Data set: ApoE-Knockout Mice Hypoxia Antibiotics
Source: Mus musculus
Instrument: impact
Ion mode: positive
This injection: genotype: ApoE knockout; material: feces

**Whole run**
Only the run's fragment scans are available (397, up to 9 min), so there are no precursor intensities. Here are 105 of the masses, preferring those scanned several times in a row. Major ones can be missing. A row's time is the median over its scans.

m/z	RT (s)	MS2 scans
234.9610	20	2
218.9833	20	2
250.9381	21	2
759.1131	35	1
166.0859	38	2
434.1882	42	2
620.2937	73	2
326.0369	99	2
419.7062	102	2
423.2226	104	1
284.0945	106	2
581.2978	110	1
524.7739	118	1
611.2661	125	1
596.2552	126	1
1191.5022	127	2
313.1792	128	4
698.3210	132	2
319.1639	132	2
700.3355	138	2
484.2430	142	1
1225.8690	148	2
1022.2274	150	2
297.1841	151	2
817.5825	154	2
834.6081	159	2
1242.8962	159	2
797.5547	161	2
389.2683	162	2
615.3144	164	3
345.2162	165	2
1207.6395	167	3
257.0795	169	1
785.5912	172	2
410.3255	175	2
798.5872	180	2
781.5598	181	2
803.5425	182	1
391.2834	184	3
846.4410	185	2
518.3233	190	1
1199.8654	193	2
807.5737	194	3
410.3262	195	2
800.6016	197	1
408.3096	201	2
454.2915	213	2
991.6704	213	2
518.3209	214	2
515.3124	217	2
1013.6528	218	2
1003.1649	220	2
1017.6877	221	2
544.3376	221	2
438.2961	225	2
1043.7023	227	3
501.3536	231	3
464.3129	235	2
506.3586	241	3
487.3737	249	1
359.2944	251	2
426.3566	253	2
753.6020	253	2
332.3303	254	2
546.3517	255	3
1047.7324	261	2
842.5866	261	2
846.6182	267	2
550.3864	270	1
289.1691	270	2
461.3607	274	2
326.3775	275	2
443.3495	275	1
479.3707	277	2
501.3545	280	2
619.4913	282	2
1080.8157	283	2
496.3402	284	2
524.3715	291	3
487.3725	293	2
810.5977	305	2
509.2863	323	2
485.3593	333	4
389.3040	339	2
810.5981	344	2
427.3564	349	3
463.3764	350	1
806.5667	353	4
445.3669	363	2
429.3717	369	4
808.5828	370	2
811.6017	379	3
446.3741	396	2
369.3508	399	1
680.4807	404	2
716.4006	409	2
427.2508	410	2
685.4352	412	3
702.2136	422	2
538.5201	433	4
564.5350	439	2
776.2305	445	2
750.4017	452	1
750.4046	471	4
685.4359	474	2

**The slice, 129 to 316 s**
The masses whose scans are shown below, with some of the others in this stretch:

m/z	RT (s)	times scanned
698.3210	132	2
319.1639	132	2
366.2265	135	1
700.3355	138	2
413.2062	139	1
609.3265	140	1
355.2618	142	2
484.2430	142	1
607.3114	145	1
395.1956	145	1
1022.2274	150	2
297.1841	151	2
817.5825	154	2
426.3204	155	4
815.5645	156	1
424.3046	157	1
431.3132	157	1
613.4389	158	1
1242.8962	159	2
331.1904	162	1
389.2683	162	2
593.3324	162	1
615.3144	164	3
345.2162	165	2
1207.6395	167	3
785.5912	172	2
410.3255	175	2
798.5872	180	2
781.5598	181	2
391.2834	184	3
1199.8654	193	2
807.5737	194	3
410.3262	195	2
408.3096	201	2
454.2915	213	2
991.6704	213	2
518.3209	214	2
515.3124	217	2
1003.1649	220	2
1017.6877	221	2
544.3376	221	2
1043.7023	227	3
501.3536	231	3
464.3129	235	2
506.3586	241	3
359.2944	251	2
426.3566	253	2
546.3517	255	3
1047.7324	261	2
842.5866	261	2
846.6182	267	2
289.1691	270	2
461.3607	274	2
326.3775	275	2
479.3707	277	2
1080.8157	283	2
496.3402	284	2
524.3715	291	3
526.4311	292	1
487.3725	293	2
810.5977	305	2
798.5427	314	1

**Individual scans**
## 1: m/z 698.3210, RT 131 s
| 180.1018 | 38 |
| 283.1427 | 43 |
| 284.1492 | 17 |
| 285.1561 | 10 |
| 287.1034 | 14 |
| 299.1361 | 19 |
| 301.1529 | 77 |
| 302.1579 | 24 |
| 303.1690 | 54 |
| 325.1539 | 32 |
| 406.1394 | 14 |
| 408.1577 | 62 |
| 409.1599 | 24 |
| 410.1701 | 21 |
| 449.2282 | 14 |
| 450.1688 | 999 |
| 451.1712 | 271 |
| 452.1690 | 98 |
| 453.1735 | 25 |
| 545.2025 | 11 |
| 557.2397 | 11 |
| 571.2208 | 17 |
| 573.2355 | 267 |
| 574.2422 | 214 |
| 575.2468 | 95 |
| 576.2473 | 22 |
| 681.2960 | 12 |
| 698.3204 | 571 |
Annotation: C35H48N5O8S+; most likely C35H47N5O8S as [M+H]+. No structure assigned.
Possible structures for C35H47N5O8S [M+H]+ (probability):
  C=CC1=C(C)C(Cc2[nH]c(Cc3[nH]c(CC4NC(=O)C(CC)=C4C)c(C)c3CCC(=O)O)c(CCC(=O)NCCS(=O)(=O)O)c2C)NC1=O (in silico): 0.15
  none of these: 0.85
Peak assignments:
  m/z 698.3204 C35H48N5O8S+ precursor
  m/z 573.2355 C28H37N4O7S+
  m/z 452.1690 C25H26NO7+
  m/z 408.1577 C19H26N3O5S+
  m/z 303.1690 C17H23N2O3+

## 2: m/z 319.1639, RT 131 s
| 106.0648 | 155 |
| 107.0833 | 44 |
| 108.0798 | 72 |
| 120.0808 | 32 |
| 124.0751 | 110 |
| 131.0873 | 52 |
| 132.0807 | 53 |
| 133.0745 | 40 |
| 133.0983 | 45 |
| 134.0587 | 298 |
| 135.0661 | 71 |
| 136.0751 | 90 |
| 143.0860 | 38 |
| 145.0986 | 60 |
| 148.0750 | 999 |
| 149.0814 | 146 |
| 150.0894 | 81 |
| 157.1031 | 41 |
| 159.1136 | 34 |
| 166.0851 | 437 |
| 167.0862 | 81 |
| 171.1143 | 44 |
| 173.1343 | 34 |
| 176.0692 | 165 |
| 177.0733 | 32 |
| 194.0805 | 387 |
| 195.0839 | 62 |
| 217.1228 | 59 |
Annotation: C17H23N2O4+; most likely C17H22N2O4 as [M+H]+. No structure assigned.
Peak assignments:
  m/z 194.0805 C10H12NO3+
  m/z 176.0692 C10H10NO2+
  m/z 166.0851 C9H12NO2+
  m/z 148.0750 C9H10NO+
  m/z 136.0751 C8H10NO+
  m/z 134.0587 C8H8NO+
  m/z 133.0745 C8H9N2+
  m/z 132.0807 C9H10N+
  m/z 124.0751 C7H10NO+
  m/z 108.0798 C7H10N+
  m/z 106.0648 C7H8N+

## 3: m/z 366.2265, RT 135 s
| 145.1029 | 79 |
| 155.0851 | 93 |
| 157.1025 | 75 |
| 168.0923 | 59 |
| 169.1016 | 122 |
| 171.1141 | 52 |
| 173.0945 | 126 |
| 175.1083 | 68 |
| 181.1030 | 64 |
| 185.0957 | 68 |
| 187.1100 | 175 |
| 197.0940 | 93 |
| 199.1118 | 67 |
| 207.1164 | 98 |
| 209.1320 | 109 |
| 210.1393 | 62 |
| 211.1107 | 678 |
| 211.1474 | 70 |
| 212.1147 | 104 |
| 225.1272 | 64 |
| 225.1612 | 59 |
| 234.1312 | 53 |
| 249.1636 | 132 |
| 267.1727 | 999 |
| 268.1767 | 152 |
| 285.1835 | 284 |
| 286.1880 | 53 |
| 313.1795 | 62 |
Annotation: C20H32NO5+; most likely C20H28O5 as [M+NH4]+. No structure assigned.
Possible structures for C20H28O5 [M+NH4]+ (probability):
  CC(CO)c1cc2c(cc1O)C1(C)C(O)CCC(C)(C(=O)O)C1CC2: 0.08
  CC(O)(CO)c1ccc2c(c1)C(O)CC1C(C)(C(=O)O)CCCC21C (in silico): 0.04
  none of these: 0.88
Peak assignments:
  m/z 313.1795 C20H25O3+
  m/z 285.1835 C19H25O2+
  m/z 267.1727 C19H23O+
  m/z 249.1636 C19H21+
  m/z 199.1118 C14H15O+
  m/z 187.1100 C13H15O+
  m/z 185.0957 C13H13O+
  m/z 173.0945 C12H13O+
  m/z 155.0851 C12H11+

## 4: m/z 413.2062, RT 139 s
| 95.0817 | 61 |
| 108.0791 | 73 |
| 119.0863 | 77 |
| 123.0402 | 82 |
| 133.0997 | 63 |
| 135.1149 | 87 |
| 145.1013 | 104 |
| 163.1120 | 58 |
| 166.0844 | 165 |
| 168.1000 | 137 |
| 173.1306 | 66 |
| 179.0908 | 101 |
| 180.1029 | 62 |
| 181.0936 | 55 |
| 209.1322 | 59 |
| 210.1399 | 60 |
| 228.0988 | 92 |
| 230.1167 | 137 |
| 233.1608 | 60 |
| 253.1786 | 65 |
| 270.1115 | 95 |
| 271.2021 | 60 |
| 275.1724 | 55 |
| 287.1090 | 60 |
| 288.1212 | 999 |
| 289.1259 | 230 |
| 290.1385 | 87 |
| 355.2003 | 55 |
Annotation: Tentative composition C23H29N2O5+.
Peak assignments:
  m/z 355.2003 C21H27N2O3+
  m/z 290.1385 C16H20NO4+
  m/z 288.1212 C16H18NO4+
  m/z 270.1115 C16H16NO3+
  m/z 253.1786 C15H25O3+
  m/z 230.1167 C14H16NO2+
  m/z 209.1322 C16H17+
  m/z 179.0908 C7H15O5+
  m/z 145.1013 C11H13+
  m/z 133.0997 C10H13+
  m/z 123.0402 C2H7N2O4+

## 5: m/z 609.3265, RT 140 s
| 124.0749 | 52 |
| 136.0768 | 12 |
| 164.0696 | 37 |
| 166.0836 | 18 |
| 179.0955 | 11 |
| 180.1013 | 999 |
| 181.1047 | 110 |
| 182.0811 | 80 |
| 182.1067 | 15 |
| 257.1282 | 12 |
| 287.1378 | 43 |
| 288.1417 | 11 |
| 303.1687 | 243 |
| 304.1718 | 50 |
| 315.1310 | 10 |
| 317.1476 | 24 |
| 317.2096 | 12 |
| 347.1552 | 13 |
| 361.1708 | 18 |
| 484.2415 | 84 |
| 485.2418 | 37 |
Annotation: C33H45N4O7+; most likely C33H44N4O7 as [M+H]+. No structure assigned.
Peak assignments:
  m/z 484.2415 C26H34N3O6+
  m/z 303.1687 C17H23N2O3+
  m/z 287.1378 C16H19N2O3+
  m/z 182.0811 C9H12NO3+
  m/z 180.1013 C10H14NO2+
  m/z 124.0749 C7H10NO+

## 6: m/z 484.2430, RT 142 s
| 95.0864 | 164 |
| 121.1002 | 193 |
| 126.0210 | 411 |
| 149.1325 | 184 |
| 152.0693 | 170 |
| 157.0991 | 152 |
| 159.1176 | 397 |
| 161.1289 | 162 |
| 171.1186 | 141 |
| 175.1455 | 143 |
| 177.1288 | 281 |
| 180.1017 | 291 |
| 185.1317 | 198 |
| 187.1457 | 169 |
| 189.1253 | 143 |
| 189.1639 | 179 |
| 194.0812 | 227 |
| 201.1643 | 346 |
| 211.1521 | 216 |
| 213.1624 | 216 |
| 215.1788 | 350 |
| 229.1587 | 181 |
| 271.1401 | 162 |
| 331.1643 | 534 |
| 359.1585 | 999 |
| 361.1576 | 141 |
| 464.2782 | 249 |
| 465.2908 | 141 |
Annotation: Small ions: 149.1325 C11H17+, 121.1002 C9H13+. No confident formula. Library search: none.

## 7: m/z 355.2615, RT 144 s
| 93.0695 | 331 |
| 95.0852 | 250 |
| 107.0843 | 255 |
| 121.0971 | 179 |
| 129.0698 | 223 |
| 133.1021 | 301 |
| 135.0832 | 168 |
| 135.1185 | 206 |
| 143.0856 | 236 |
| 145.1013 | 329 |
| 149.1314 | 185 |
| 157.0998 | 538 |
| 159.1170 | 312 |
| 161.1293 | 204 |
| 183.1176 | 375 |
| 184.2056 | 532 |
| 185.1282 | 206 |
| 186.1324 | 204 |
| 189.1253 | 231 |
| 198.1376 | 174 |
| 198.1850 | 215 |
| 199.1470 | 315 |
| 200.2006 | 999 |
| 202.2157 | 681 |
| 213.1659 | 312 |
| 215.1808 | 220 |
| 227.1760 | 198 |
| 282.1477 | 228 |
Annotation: The ion is C24H35O2+. A better scan would help confirm this. Much of the strong signal is not assigned to this ion.

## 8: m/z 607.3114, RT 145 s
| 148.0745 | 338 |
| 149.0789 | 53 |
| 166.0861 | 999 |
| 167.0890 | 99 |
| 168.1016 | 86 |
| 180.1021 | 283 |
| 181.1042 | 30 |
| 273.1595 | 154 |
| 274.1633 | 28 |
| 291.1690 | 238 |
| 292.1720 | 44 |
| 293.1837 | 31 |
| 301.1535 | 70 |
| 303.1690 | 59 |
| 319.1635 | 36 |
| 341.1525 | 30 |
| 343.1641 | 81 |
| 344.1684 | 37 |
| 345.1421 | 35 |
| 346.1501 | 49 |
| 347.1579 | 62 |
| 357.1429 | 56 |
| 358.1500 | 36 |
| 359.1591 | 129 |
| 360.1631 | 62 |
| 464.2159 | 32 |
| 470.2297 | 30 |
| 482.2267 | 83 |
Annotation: Tentative composition C33H43N4O7+.
Peak assignments:
  m/z 482.2267 C26H32N3O6+
  m/z 359.1591 C19H23N2O5+
  m/z 357.1429 C19H21N2O5+
  m/z 347.1579 C18H23N2O5+
  m/z 343.1641 C19H23N2O4+
  m/z 303.1690 C17H23N2O3+
  m/z 301.1535 C17H21N2O3+
  m/z 291.1690 C16H23N2O3+
  m/z 273.1595 C16H21N2O2+
  m/z 168.1016 C9H14NO2+
  m/z 166.0861 C9H12NO2+
  m/z 148.0745 C9H10NO+

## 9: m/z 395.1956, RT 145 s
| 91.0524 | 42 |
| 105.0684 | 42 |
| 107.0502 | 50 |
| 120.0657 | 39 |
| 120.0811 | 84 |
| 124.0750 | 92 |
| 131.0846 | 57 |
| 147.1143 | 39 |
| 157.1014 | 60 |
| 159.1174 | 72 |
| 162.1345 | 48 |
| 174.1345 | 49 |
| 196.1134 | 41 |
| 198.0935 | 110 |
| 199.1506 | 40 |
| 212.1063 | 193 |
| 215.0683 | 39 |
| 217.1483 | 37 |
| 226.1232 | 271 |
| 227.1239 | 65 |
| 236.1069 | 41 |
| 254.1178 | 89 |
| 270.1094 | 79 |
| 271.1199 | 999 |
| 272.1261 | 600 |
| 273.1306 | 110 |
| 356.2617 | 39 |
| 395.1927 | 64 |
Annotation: Tentative composition C23H27N2O4+. A better scan would help confirm this.
Peak assignments:
  m/z 395.1927 C23H27N2O4+ precursor
  m/z 272.1261 C16H18NO3+
  m/z 271.1199 C16H17NO3+•
  m/z 236.1069 C16H14NO+
  m/z 212.1063 C14H14NO+
  m/z 157.1014 C12H13+
  m/z 131.0846 C10H11+
  m/z 124.0750 C7H10NO+
  m/z 120.0811 C8H10N+
  m/z 105.0684 C8H9+

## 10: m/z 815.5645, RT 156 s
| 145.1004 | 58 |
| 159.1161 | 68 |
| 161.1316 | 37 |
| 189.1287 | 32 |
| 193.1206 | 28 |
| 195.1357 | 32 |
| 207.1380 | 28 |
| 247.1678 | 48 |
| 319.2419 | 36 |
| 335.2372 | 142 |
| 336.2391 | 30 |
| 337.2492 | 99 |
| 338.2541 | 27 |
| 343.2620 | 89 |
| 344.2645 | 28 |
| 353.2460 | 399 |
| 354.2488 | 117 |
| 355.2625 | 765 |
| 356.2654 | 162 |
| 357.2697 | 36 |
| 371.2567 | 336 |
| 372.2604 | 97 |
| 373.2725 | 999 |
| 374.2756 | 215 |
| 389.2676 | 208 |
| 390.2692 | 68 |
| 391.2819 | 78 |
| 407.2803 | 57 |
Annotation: Small ions: 159.1161 C12H15+, 145.1004 C11H13+. No confident formula. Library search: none.

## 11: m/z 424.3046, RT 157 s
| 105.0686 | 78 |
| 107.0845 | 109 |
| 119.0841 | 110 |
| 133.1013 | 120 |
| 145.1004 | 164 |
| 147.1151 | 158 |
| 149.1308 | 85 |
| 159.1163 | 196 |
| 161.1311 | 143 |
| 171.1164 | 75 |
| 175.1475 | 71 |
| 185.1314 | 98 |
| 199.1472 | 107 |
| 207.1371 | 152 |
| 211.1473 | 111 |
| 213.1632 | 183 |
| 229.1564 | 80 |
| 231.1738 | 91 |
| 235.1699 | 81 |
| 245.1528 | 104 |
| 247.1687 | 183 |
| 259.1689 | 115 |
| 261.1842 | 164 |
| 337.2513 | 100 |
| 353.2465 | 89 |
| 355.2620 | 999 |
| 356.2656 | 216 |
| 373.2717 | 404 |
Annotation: Tentative composition C24H42NO5+.

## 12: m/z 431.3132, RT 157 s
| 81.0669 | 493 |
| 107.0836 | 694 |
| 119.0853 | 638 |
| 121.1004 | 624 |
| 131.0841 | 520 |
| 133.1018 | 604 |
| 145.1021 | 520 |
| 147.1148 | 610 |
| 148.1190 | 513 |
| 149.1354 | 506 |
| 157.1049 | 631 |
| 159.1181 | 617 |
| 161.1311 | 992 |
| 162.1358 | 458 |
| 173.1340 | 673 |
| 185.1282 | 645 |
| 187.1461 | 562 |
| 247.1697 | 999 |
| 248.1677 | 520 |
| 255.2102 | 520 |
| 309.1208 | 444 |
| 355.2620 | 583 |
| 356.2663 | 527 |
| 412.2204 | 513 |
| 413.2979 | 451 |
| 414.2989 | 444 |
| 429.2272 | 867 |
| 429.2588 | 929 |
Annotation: Tentative composition C27H43O4+.

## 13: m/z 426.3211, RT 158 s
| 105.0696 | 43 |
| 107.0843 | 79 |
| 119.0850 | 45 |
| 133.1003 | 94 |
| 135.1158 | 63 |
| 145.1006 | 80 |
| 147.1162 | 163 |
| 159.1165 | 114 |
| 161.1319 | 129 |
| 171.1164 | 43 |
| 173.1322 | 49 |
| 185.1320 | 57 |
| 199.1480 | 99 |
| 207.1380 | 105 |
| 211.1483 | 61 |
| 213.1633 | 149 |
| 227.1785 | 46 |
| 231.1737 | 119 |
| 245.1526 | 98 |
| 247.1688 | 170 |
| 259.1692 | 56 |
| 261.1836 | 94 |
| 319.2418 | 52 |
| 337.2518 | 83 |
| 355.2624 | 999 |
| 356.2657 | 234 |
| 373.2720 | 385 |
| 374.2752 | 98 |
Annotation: Formula C24H40O5, ion [M+NH4]+. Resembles cholic acid (CC(CCC(=O)O)C1CCC2C3C(O)CC4CC(O)CCC4(C)C3CC(O)C12C) but not peak for peak; possibly an isomer.
Peak assignments:
  m/z 373.2720 C24H37O3+
  m/z 355.2624 C24H35O2+
  m/z 337.2518 C24H33O+
  m/z 227.1785 C17H23+
  m/z 213.1633 C16H21+
  m/z 207.1380 C13H19O2+
  m/z 199.1480 C15H19+
  m/z 185.1320 C14H17+
  m/z 173.1322 C13H17+
  m/z 161.1319 C12H17+
  m/z 159.1165 C12H15+
  m/z 147.1162 C11H15+
  m/z 145.1006 C11H13+
  m/z 135.1158 C10H15+
  m/z 133.1003 C10H13+
  m/z 119.0850 C9H11+
  m/z 107.0843 C8H11+
  m/z 105.0696 C8H9+

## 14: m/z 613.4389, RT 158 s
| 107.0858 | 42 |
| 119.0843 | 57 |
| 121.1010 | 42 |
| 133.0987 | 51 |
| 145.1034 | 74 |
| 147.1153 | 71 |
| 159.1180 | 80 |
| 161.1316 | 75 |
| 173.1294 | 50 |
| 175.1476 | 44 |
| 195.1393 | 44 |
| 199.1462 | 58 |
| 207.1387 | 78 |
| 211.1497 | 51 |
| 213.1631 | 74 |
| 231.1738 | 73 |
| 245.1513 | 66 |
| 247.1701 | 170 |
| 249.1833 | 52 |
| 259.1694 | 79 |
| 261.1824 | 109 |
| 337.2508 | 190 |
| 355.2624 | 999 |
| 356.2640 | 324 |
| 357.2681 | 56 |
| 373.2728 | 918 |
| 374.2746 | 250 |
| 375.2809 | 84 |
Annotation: Small ions: 161.1316 C12H17+, 147.1153 C11H15+, 119.0843 C9H11+. No confident formula. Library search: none.

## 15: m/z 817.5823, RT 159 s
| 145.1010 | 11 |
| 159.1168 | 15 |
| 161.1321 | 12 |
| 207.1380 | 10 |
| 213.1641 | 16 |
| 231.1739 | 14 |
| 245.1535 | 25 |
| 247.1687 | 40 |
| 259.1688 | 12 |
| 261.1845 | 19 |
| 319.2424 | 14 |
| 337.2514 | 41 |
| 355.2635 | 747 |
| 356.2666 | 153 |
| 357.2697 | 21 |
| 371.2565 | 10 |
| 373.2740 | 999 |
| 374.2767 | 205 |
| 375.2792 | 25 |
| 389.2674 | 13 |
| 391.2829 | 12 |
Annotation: Comes out with scan 13, and the two masses fit one molecule, C24H40O5, as [M+NH4]+ there and [2M+H]+ here. That would make the ion C48H81O10+.

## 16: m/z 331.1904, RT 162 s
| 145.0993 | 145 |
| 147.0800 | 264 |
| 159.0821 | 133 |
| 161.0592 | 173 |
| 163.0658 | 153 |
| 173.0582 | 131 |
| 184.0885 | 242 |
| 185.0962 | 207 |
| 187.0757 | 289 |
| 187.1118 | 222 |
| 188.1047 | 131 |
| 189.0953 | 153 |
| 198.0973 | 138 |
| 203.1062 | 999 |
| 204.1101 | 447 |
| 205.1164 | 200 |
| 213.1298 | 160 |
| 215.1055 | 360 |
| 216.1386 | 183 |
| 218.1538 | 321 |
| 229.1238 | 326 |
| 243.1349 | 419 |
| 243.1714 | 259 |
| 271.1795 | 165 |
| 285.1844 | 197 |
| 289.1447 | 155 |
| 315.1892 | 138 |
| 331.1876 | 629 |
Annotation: C20H27O4+; most likely C20H26O4 as [M+H]+. No structure assigned.

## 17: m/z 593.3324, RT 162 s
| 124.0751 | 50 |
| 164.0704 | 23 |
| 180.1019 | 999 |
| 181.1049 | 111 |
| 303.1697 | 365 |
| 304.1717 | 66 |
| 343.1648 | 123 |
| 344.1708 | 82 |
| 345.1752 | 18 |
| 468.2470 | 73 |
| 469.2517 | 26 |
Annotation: Tentatively Urobilinogen, CCC1=C(C)C(Cc2[nH]c(Cc3[nH]c(CC4NC(=O)C(C)=C4CC)c(C)c3CCC(=O)O)c(CCC(=O)O)c2C)NC1=O (C33H44N4O6, [M+H]+).
Possible structures for C33H44N4O6 [M+H]+ (probability):
  Urobilinogen, CCC1=C(C)C(Cc2[nH]c(Cc3[nH]c(CC4NC(=O)C(C)=C4CC)c(C)c3CCC(=O)O)c(CCC(=O)O)c2C)NC1=O: 0.69
  CCC1=C(C)C(Cc2[nH]c(Cc3[nH]c(CC4NC(=O)C(CC)=C4C)c(C)c3CCC(=O)O)c(CCC(=O)O)c2C)NC1=O: 0.06
  none of these: 0.25
Peak assignments:
  m/z 468.2470 C26H34N3O5+
  m/z 343.1648 C19H23N2O4+
  m/z 303.1697 C17H23N2O3+
  m/z 180.1019 C10H14NO2+
  m/z 124.0751 C7H10NO+

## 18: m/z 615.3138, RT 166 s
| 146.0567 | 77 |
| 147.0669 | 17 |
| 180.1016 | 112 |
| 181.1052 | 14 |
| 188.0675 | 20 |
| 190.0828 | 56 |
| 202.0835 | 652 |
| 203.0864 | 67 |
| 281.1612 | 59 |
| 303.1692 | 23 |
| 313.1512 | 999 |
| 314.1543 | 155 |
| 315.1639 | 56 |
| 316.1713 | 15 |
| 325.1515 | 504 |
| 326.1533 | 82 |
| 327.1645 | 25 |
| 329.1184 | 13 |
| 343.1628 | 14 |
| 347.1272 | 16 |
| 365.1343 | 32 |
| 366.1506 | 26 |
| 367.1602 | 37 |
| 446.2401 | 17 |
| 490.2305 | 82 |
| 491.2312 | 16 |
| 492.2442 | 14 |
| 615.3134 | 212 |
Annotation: Comes out with scan 17, and together they fit one molecule, C33H44N4O6, as [M+H]+ there and [M+Na]+ here. Likely Urobilinogen, CCC1=C(C)C(Cc2[nH]c(Cc3[nH]c(CC4NC(=O)C(C)=C4CC)c(C)c3CCC(=O)O)c(CCC(=O)O)c2C)NC1=O (C33H44N4O6, [M+Na]+).
Possible structures for C33H44N4O6 [M+Na]+ (probability):
  Urobilinogen, CCC1=C(C)C(Cc2[nH]c(Cc3[nH]c(CC4NC(=O)C(C)=C4CC)c(C)c3CCC(=O)O)c(CCC(=O)O)c2C)NC1=O: 0.72
  CCC1=C(C)C(Cc2[nH]c(Cc3[nH]c(CC4NC(=O)C(CC)=C4C)c(C)c3CCC(=O)O)c(CCC(=O)O)c2C)NC1=O: 0.08
  none of these: 0.20
Peak assignments:
  m/z 615.3134 C33H44N4NaO6+ precursor
  m/z 313.1512 C16H22N2NaO3+
  m/z 281.1612 C16H22N2NaO+
  m/z 202.0835 C10H13NNaO2+
  m/z 190.0828 C9H13NNaO2+
  m/z 180.1016 C10H14NO2+
  m/z 146.0567 C7H9NNaO+

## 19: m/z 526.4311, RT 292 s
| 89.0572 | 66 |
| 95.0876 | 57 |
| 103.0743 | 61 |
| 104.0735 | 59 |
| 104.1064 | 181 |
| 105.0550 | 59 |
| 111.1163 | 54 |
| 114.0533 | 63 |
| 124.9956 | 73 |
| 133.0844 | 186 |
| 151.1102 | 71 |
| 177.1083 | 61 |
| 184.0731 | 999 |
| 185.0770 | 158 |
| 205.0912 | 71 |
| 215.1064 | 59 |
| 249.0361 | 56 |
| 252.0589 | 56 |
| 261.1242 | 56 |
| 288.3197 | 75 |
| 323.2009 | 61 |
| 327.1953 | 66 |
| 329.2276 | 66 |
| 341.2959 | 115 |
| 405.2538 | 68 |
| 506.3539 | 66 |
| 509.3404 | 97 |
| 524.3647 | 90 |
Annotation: Small ions: 111.1163 C8H15+, 104.1064 C5H14NO+. Often a marker: 104.1064 (choline); isomers are possible. No confident formula. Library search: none.

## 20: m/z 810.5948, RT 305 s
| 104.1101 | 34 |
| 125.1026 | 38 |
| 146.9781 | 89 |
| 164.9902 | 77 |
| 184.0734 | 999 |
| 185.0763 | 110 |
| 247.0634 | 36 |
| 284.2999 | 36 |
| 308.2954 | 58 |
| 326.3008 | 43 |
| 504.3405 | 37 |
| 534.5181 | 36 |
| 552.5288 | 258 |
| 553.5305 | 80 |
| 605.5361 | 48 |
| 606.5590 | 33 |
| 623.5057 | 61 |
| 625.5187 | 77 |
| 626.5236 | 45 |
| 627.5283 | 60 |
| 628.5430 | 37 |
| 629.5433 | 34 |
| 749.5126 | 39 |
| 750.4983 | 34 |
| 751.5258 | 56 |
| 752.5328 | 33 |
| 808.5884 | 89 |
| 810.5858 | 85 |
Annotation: Tentative composition C44H86NNaO8P+.
Peak assignments:
  m/z 810.5858 C44H86NNaO8P+ precursor
  m/z 627.5283 C39H72NaO4+
  m/z 625.5187 C41H69O4+

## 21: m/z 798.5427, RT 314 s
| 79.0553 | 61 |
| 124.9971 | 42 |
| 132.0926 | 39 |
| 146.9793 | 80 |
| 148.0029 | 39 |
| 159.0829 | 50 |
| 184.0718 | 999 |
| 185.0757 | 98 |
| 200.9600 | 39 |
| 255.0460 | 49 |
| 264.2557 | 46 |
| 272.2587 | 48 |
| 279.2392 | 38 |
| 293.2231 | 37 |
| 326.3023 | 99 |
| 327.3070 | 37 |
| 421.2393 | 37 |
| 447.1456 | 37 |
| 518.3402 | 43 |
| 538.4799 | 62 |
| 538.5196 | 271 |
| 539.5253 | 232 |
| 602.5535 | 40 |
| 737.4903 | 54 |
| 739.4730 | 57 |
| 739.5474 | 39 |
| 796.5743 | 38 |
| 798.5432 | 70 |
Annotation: Tentative composition C47H77NO7P+.
Peak assignments:
  m/z 798.5432 C47H77NO7P+ precursor
  m/z 737.4903 C45H70O6P+
  m/z 538.5196 C34H68NO3+
  m/z 538.4799 C33H64NO4+
  m/z 326.3023 C20H40NO2+
  m/z 184.0718 C5H15NO4P+

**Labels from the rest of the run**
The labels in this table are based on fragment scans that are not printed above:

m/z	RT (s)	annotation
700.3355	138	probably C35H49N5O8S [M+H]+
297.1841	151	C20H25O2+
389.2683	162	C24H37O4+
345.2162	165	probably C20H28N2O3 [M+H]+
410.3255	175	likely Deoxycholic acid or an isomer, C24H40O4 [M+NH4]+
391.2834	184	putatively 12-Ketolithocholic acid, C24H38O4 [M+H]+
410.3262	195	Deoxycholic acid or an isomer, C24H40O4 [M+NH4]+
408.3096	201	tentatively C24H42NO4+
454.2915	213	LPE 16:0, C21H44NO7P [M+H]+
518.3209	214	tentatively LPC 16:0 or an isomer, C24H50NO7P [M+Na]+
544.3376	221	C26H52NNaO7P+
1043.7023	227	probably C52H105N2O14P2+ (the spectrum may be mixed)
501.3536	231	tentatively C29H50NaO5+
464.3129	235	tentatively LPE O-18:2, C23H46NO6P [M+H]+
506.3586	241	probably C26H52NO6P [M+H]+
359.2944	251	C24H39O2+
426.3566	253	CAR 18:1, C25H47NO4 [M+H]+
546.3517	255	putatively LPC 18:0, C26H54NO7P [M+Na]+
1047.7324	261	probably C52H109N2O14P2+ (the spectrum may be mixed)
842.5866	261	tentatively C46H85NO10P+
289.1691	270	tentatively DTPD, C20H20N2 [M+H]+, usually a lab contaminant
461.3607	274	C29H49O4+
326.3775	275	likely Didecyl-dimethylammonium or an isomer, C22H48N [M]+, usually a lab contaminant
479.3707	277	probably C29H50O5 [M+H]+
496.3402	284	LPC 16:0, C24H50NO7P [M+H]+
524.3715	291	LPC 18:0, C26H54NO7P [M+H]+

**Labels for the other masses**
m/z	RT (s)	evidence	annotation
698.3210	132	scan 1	probably C35H47N5O8S [M+H]+
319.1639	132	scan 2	probably C17H22N2O4 [M+H]+
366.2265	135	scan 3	probably C20H28O5 [M+NH4]+
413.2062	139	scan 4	tentatively C23H29N2O5+
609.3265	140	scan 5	probably C33H44N4O7 [M+H]+
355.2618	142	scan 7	probably C24H35O2+ (the spectrum may be mixed)
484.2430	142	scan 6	unassigned
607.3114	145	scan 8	tentatively C33H43N4O7+
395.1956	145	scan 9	tentatively C23H27N2O4+
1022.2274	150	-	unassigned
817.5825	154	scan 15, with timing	probably [2M+H]+ of the molecule that gives 426.3204 (tentatively cholic acid or an isomer)
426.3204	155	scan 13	tentatively cholic acid or an isomer, C24H40O5 [M+NH4]+
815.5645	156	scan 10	unassigned
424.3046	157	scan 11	tentatively C24H42NO5+
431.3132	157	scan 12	tentatively C27H43O4+
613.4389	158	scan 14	unassigned
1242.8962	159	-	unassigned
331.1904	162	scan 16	probably C20H26O4 [M+H]+
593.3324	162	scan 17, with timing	probably [M+H]+ of the molecule that gives 615.3144 (likely Urobilinogen)
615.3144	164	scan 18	likely Urobilinogen, C33H44N4O6 [M+Na]+
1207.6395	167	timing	probably [2M+Na]+ of the molecule that gives 615.3144 (likely Urobilinogen)
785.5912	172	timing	probably [2M+H]+ of the molecule that gives 410.3255 (likely Deoxycholic acid or an isomer)
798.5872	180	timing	probably [2M+NH4]+ of the molecule that gives 391.2834 (putatively 12-Ketolithocholic acid)
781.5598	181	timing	probably [2M+H]+ of the molecule that gives 391.2834 (putatively 12-Ketolithocholic acid)
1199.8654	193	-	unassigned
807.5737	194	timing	probably [2M+Na]+ of the molecule that gives 410.3262 (Deoxycholic acid or an isomer)
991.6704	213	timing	probably [2M+H]+ of the molecule that gives 518.3209 (tentatively LPC 16:0 or an isomer)
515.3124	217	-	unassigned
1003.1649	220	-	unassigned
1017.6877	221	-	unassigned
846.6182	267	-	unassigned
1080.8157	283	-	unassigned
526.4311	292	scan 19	unassigned
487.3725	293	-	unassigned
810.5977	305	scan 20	tentatively C44H86NNaO8P+
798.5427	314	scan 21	tentatively C47H77NO7P+

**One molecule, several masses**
- At 155 s, 2 masses probably come from one molecule, tentatively cholic acid or an isomer (C24H40O5): 426.3204 [M+NH4]+ and 817.5825 [2M+H]+.
- At 164 s, 3 masses probably come from one molecule, likely Urobilinogen (C33H44N4O6): 615.3144 [M+Na]+, 593.3324 [M+H]+ and 1207.6395 [2M+Na]+.
- At 175 s, 2 masses probably come from one molecule, likely Deoxycholic acid or an isomer (C24H40O4): 410.3255 [M+NH4]+ and 785.5912 [2M+H]+.
- At 184 s, 3 masses probably come from one molecule, putatively 12-Ketolithocholic acid (C24H38O4): 391.2834 [M+H]+, 781.5598 [2M+H]+ and 798.5872 [2M+NH4]+.
- At 195 s, 2 masses probably come from one molecule, Deoxycholic acid or an isomer (C24H40O4): 410.3262 [M+NH4]+ and 807.5737 [2M+Na]+.
- At 214 s, 2 masses probably come from one molecule, tentatively LPC 16:0 or an isomer (C24H50NO7P): 518.3209 [M+Na]+ and 991.6704 [2M+H]+.